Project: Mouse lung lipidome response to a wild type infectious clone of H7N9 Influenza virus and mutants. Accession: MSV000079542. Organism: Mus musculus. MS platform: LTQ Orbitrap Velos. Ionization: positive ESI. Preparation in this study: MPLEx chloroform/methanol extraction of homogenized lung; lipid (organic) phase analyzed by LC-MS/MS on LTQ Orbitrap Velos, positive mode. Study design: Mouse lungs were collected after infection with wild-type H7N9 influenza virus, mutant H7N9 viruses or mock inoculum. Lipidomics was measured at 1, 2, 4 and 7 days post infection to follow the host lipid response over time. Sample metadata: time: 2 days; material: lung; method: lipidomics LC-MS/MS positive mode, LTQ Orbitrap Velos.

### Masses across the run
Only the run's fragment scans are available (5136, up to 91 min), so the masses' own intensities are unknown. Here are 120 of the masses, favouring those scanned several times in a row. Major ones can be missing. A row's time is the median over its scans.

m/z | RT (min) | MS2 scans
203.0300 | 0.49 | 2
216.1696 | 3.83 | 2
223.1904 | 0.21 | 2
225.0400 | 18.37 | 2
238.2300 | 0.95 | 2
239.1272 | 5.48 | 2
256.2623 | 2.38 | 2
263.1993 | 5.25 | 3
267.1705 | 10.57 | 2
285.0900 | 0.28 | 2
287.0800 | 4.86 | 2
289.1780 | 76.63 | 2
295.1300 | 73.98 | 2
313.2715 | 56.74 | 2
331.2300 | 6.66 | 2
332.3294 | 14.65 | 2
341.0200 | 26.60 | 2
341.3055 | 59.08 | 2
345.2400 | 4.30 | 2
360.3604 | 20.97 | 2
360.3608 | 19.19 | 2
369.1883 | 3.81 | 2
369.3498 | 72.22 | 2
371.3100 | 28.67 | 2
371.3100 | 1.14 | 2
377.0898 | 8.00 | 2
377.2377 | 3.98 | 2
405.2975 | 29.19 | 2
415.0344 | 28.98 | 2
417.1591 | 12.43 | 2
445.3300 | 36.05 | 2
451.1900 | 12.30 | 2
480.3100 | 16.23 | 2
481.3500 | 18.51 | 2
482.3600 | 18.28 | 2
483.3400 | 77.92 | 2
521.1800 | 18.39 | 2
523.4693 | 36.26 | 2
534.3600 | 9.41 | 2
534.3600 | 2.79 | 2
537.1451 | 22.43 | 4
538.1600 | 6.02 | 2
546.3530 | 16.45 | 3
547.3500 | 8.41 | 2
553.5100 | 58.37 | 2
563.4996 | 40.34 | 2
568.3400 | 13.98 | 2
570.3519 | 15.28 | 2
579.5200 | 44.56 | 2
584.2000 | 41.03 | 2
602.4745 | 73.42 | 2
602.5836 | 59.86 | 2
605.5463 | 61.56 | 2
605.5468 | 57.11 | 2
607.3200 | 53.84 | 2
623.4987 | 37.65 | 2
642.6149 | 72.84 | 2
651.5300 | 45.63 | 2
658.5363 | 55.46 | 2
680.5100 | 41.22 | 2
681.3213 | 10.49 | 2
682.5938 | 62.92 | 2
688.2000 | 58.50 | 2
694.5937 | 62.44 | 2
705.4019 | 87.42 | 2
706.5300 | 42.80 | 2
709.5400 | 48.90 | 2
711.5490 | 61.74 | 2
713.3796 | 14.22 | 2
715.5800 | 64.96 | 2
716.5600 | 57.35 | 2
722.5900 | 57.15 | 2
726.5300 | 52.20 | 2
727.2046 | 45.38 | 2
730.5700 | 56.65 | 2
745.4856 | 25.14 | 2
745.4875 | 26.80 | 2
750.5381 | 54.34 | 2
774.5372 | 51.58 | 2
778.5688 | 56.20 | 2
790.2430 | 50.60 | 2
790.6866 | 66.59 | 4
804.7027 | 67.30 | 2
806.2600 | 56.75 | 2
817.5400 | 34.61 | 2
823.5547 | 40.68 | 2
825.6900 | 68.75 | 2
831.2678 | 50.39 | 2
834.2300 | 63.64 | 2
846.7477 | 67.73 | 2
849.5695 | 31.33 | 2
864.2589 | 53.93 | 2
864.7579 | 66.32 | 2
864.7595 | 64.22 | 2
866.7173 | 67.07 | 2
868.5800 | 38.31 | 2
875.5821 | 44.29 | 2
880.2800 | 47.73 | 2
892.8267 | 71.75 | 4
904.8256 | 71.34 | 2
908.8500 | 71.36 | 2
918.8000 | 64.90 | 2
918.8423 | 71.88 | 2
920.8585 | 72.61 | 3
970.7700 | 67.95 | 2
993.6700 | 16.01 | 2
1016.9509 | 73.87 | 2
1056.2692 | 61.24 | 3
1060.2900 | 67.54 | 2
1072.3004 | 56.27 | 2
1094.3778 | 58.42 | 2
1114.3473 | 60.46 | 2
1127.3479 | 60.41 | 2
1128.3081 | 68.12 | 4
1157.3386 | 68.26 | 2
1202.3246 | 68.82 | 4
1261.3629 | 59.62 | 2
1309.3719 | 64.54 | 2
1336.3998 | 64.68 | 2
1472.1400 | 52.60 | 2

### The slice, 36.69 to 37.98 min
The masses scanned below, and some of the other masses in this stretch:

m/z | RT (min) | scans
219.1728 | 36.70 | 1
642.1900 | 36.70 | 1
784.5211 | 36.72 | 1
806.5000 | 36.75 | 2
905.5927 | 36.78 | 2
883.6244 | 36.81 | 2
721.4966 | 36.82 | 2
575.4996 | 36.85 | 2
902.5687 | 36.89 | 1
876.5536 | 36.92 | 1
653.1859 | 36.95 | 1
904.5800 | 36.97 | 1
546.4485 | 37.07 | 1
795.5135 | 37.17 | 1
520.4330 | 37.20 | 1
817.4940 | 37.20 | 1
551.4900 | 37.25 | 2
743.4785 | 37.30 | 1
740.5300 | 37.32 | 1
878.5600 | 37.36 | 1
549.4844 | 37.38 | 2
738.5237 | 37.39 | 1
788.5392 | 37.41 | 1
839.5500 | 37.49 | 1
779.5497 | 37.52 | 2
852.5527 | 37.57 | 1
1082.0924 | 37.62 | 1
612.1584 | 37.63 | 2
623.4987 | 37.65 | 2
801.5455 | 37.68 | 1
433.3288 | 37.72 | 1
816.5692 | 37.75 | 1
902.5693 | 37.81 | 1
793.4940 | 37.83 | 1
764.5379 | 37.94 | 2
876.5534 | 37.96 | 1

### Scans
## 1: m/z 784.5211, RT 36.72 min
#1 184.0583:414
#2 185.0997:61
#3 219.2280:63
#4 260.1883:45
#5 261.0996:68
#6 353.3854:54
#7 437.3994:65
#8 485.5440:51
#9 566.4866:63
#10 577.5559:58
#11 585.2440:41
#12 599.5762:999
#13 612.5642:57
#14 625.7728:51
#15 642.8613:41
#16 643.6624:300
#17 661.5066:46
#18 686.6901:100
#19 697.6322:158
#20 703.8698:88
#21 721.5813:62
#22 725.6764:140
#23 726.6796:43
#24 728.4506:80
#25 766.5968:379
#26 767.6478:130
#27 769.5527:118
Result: Ion formula probably C48H70N3O6+. Another ion of the same compound would help confirm this. Much of the strong signal is not assigned to this ion.

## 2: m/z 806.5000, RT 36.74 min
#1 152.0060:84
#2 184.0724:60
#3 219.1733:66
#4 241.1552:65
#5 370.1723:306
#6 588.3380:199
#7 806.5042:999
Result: Tentatively CC(C)Cc1cc(Cn2c(=O)n(Cc3cc(CC(C)C)c(O)c(C(C)(C)C)c3)c(=O)n(Cc3cc(CC(C)C)c(O)c(C(C)(C)C)c3)c2=O)cc(C(C)(C)C)c1O or a related isomer (C48H69N3O6, [M+Na]+). Confidence 0.51. Likely class: Benzene and substituted derivatives.
Annotated peaks:
  152.0060 C3H3N3NaO3+
  219.1733 C15H23O+
  241.1552 C15H22NaO+
  370.1723 C18H25N3NaO4+
  806.5042 C48H69N3NaO6+ precursor

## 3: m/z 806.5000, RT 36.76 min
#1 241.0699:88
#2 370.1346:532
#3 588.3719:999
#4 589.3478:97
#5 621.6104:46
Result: Likely formula C48H69N3O6 ([M+Na]+, ion C48H69N3NaO6+). Confidence 0.75. Likely class: Benzene and substituted derivatives. This scan alone may not settle the call.
Annotated peaks:
  241.0699 C11H13O6+
  370.1346 C17H21N3NaO5+
  588.3719 C34H51N3NaO4+

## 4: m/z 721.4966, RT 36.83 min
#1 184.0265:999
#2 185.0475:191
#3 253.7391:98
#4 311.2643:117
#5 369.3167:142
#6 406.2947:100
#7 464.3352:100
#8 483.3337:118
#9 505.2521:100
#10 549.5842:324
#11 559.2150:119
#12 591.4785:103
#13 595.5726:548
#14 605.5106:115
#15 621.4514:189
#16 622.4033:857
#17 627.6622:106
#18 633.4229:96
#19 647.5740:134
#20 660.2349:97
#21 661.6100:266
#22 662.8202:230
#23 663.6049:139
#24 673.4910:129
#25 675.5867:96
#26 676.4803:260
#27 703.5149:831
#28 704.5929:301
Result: Ion formula probably C38H74O10P+. Another ion of the same compound would help confirm this. Much of the strong signal is not assigned to this ion.

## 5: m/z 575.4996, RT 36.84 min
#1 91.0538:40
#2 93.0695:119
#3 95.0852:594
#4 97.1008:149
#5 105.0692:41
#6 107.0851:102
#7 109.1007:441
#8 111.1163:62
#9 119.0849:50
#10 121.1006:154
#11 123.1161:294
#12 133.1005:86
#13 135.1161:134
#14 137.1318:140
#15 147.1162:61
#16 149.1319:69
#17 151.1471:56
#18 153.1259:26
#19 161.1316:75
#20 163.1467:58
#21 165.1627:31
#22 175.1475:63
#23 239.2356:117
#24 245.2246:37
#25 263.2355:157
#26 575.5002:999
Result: The ion is C37H67O4+. Confidence 0.99.
Annotated peaks:
  91.0538 C7H7+
  93.0695 C7H9+
  95.0852 C7H11+
  97.1008 C7H13+
  105.0692 C8H9+
  107.0851 C8H11+
  109.1007 C8H13+
  111.1163 C8H15+
  119.0849 C9H11+
  121.1006 C9H13+
  123.1161 C9H15+
  133.1005 C10H13+
  135.1161 C10H15+
  137.1318 C10H17+
  147.1162 C11H15+
  149.1319 C11H17+
  151.1471 C11H19+
  153.1259 C10H17O+
  161.1316 C12H17+
  163.1467 C12H19+
  165.1627 C12H21+
  175.1475 C13H19+
  239.2356 C16H31O+
  245.2246 C18H29+
  263.2355 C18H31O+
  575.5002 C37H67O4+ precursor

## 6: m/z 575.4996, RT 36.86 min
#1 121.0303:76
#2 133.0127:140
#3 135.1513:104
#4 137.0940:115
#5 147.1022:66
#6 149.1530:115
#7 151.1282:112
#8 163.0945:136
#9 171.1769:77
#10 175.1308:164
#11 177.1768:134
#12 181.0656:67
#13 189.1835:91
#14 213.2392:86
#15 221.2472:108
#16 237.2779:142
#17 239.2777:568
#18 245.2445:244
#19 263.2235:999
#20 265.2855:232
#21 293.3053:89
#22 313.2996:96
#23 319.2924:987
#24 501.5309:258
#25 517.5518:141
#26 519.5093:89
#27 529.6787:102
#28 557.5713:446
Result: The ion is C37H67O4+. This scan alone may not settle the call. Much of the strong signal is not assigned to this ion.

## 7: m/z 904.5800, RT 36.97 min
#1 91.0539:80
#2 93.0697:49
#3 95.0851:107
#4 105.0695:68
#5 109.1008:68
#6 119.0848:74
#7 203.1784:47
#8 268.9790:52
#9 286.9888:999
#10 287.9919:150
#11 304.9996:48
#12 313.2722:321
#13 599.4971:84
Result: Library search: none. No formula scored well. Low-mass fragments fit 119.0848 C9H11+, 109.1008 C8H13+, 105.0695 C8H9+, 95.0851 C7H11+, 91.0539 C7H7+.

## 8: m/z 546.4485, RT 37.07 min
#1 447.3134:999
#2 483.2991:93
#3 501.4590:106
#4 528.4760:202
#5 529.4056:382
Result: Ion formula probably C34H60NO4+. This scan alone may not settle the call. Much of the strong signal is not assigned to this ion.

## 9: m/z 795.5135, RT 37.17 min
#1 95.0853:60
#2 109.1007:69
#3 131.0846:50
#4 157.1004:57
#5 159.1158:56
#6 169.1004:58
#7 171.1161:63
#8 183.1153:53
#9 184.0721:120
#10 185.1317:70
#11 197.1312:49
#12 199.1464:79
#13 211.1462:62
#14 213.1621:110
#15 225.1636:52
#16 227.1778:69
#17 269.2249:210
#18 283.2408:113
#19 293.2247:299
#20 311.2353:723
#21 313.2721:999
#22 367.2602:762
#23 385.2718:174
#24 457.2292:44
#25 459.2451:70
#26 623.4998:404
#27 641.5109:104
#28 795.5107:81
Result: Likely formula C44H77O11P ([M+H-H2O]+, ion C44H76O10P+). Confidence 0.96. Likely class: Glycerophospholipids.
Annotated peaks:
  95.0853 C7H11+
  109.1007 C8H13+
  131.0846 C10H11+
  157.1004 C12H13+
  159.1158 C12H15+
  169.1004 C13H13+
  171.1161 C13H15+
  183.1153 C14H15+
  185.1317 C14H17+
  197.1312 C15H17+
  199.1464 C15H19+
  211.1462 C16H19+
  213.1621 C16H21+
  225.1636 C17H21+
  227.1778 C17H23+
  269.2249 C20H29+
  283.2408 C21H31+
  293.2247 C22H29+
  311.2353 C22H31O+
  313.2721 C19H37O3+
  385.2718 C25H37O3+
  795.5107 C44H76O10P+ precursor

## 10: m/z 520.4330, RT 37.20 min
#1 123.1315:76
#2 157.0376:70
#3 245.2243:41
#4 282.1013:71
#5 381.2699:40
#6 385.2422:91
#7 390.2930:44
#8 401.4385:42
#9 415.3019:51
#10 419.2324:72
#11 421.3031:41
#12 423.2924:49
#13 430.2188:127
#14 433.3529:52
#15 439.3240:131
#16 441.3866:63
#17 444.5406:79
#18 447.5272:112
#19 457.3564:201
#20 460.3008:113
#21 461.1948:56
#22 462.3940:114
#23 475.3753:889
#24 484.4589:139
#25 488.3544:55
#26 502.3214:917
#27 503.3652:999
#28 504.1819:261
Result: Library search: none. No formula scored well. Precursor loses HCl to 484.4589, C2H7N to 475.3753.

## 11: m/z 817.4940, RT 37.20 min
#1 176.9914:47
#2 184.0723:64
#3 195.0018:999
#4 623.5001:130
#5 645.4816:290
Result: Ion formula probably C44H75NaO10P+.
Annotated peaks:
  176.9914 C3H7NaO5P+
  195.0018 C3H9NaO6P+

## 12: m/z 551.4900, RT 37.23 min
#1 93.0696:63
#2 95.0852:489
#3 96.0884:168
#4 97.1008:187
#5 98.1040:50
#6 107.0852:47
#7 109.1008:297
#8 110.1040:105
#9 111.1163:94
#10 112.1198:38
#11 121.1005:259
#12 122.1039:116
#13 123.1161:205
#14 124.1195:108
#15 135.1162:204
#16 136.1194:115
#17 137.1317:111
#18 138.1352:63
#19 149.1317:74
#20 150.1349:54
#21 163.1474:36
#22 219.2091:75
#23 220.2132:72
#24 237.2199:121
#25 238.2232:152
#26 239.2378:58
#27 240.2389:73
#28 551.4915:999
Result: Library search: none. Candidate ion formulas, none certain: C37H63N2O+, score 0.16. Low-mass fragments fit 163.1474 C12H19+, 149.1317 C11H17+, 137.1317 C10H17+, 135.1162 C10H15+, 123.1161 C9H15+, 121.1005 C9H13+, 111.1163 C8H15+, 109.1008 C8H13+, 107.0852 C8H11+, 97.1008 C7H13+, 95.0852 C7H11+, 93.0696 C7H9+.

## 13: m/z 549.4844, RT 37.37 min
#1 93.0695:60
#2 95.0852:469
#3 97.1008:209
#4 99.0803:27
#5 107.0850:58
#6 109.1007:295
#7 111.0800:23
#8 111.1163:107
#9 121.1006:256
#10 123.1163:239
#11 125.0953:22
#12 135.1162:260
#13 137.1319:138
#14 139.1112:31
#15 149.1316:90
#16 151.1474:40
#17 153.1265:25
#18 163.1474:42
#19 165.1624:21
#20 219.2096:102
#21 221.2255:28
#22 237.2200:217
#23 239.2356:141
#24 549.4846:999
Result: The ion is C35H65O4+. Confidence 0.99. Likely class: Glycerolipids.
Annotated peaks:
  93.0695 C7H9+
  95.0852 C7H11+
  97.1008 C7H13+
  99.0803 C6H11O+
  107.0850 C8H11+
  109.1007 C8H13+
  111.0800 C7H11O+
  111.1163 C8H15+
  121.1006 C9H13+
  123.1163 C9H15+
  125.0953 C8H13O+
  135.1162 C10H15+
  137.1319 C10H17+
  139.1112 C9H15O+
  149.1316 C11H17+
  151.1474 C11H19+
  153.1265 C10H17O+
  163.1474 C12H19+
  165.1624 C12H21+
  219.2096 C16H27+
  221.2255 C16H29+
  237.2200 C16H29O+
  239.2356 C16H31O+
  549.4846 C35H65O4+ precursor

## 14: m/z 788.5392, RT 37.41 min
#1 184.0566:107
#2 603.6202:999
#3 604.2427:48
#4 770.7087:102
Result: Ion formula probably C42H79NO10P+. Much of the strong signal is not assigned to this ion.

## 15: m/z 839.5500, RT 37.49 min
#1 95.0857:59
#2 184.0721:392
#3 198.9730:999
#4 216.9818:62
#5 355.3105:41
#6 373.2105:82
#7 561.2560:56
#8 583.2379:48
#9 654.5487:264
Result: A weak lead: PS 39:6, C45H76NO10P, [M+NH4]+. Confidence 0.53.
Annotated peaks:
  95.0857 C7H11+
  184.0721 C5H15NO4P+
  561.2560 C25H42N2O10P+

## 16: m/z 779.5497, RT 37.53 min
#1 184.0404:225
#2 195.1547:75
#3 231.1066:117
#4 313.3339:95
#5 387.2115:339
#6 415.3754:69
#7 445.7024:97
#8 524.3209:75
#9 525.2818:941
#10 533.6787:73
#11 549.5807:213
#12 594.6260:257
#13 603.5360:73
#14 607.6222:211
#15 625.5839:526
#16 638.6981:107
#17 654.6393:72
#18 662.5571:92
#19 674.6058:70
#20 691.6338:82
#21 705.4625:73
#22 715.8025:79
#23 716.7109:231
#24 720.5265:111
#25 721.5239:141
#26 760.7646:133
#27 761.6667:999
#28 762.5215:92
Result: Ion formula probably C40H80N2O10P+. This scan alone may not settle the call.

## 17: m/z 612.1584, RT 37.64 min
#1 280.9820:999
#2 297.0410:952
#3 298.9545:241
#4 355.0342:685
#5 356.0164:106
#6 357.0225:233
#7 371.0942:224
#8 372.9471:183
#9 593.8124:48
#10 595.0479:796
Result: Reads as siloxane background ion. This scan alone may not settle the call. Confidence 0.93.

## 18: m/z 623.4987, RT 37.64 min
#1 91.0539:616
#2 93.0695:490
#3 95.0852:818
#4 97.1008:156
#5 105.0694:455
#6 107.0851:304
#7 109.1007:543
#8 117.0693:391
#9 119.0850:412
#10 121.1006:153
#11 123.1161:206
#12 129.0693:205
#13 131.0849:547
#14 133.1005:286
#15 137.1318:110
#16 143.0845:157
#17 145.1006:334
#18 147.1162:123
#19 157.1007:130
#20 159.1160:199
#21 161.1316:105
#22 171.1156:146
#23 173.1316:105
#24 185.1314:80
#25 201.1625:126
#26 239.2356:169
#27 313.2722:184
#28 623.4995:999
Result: Likely formula C41H68O5 ([M+H-H2O]+, ion C41H67O4+). Confidence 0.96.
Annotated peaks:
  91.0539 C7H7+
  93.0695 C7H9+
  95.0852 C7H11+
  97.1008 C7H13+
  105.0694 C8H9+
  107.0851 C8H11+
  109.1007 C8H13+
  117.0693 C9H9+
  119.0850 C9H11+
  121.1006 C9H13+
  123.1161 C9H15+
  129.0693 C10H9+
  131.0849 C10H11+
  133.1005 C10H13+
  137.1318 C10H17+
  143.0845 C11H11+
  145.1006 C11H13+
  147.1162 C11H15+
  157.1007 C12H13+
  159.1160 C12H15+
  161.1316 C12H17+
  171.1156 C13H15+
  173.1316 C13H17+
  185.1314 C14H17+
  201.1625 C15H21+
  239.2356 C16H31O+
  313.2722 C19H37O3+
  623.4995 C41H67O4+ precursor

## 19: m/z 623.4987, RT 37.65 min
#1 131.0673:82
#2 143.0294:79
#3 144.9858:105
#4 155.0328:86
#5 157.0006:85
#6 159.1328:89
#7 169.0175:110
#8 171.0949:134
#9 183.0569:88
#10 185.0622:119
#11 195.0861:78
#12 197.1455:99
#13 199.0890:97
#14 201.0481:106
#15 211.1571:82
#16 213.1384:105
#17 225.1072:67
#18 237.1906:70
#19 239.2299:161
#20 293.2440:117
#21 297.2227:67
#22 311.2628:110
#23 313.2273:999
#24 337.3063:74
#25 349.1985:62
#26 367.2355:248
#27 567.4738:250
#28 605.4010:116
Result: The ion is C41H67O4+. This scan alone may not settle the call. Much of the strong signal is not assigned to this ion.

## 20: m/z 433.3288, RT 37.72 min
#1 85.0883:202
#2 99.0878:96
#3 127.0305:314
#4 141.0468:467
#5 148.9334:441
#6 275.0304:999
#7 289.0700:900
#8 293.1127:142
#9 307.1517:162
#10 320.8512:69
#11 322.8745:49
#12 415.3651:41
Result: Ion formula probably C27H45O4+. Another ion of the same compound would help confirm this. Much of the strong signal is not assigned to this ion.

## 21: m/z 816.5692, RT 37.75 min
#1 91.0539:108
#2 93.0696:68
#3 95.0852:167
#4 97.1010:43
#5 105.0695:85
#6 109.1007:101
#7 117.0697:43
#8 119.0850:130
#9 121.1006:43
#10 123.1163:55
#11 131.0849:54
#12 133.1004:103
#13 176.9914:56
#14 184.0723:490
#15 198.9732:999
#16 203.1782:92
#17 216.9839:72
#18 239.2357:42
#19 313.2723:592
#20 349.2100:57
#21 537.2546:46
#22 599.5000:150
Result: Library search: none. No formula scored well. Low-mass fragments fit 133.1004 C10H13+, 131.0849 C10H11+, 123.1163 C9H15+, 119.0850 C9H11+, 109.1007 C8H13+, 105.0695 C8H9+, 95.0852 C7H11+, 93.0696 C7H9+, 91.0539 C7H7+.

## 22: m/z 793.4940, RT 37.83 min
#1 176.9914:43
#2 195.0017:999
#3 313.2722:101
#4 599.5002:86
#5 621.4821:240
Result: Likely formula C42H75O10P ([M+Na]+, ion C42H75NaO10P+). Confidence 0.96. Likely class: Glycerophospholipids.
Annotated peaks:
  176.9914 C3H7NaO5P+
  195.0017 C3H9NaO6P+
  313.2722 C19H37O3+

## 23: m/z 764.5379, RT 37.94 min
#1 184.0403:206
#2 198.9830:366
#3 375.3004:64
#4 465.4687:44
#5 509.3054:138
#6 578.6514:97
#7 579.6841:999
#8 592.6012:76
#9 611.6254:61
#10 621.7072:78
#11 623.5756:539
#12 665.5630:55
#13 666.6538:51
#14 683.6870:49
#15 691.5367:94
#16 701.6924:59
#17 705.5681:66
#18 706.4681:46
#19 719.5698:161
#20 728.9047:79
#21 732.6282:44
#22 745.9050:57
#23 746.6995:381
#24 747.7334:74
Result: Ion formula probably C40H79NO10P+. Much of the strong signal is not assigned to this ion.

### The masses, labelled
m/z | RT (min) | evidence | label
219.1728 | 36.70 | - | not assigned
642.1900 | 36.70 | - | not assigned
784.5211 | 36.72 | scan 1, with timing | probably [M+H]+ of the molecule that gives 806.5000 (C48H69N3O6), usually a lab contaminant
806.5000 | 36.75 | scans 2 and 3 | tentatively CC(C)Cc1cc(Cn2c(=O)n(Cc3cc(CC(C)C)c(O)c(C(C)(C)C)c3)c(=O)n(Cc3cc(CC(C)C)c(O)c(C(C)(C)C)c3)c2=O)cc(C(C)(C)C)c1O or an isomer, C48H69N3O6 [M+Na]+, usually a lab contaminant
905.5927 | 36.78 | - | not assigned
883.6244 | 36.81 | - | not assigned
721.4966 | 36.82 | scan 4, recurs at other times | tentatively C38H74O10P+ (the spectrum may be mixed) (perhaps background, or a peak's tail)
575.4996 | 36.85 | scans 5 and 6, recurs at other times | C37H67O4+ (perhaps background, or a peak's tail)
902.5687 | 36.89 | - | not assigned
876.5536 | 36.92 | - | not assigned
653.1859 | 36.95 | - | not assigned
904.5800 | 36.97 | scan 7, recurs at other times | not assigned (perhaps background, or a peak's tail)
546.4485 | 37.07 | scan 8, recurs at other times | tentatively C34H60NO4+ (the spectrum may be mixed) (perhaps background, or a peak's tail)
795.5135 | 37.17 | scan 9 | probably C44H77O11P [M+H-H2O]+
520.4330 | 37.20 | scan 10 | not assigned
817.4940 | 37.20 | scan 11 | tentatively C44H75NaO10P+
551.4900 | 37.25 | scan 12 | not assigned
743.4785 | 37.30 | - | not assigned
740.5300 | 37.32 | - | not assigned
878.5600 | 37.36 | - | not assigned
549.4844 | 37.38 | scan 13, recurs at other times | C35H65O4+ (perhaps background, or a peak's tail)
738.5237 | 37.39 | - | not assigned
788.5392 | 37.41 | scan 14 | tentatively C42H79NO10P+ (the spectrum may be mixed)
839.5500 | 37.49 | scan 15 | tentatively PS 39:6, C45H76NO10P [M+NH4]+
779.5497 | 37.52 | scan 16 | tentatively C40H80N2O10P+
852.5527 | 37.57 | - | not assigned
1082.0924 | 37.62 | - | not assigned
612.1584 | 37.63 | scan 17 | probably a siloxane background ion
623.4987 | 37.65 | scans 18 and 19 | probably C41H68O5 [M+H-H2O]+
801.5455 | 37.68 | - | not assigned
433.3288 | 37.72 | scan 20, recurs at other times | tentatively C27H45O4+ (the spectrum may be mixed) (perhaps background, or a peak's tail)
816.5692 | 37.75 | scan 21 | not assigned
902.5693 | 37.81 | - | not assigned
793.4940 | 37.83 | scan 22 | probably C42H75O10P [M+Na]+
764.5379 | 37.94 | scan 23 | tentatively C40H79NO10P+ (the spectrum may be mixed)
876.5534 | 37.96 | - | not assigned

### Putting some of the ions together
- At 36.75 min, 2 masses probably come from one molecule, tentatively CC(C)Cc1cc(Cn2c(=O)n(Cc3cc(CC(C)C)c(O)c(C(C)(C)C)c3)c(=O)n(Cc3cc(CC(C)C)c(O)c(C(C)(C)C)c3)c2=O)cc(C(C)(C)C)c1O or an isomer (C48H69N3O6), usually a lab contaminant: 806.5000 [M+Na]+ and 784.5211 [M+H]+.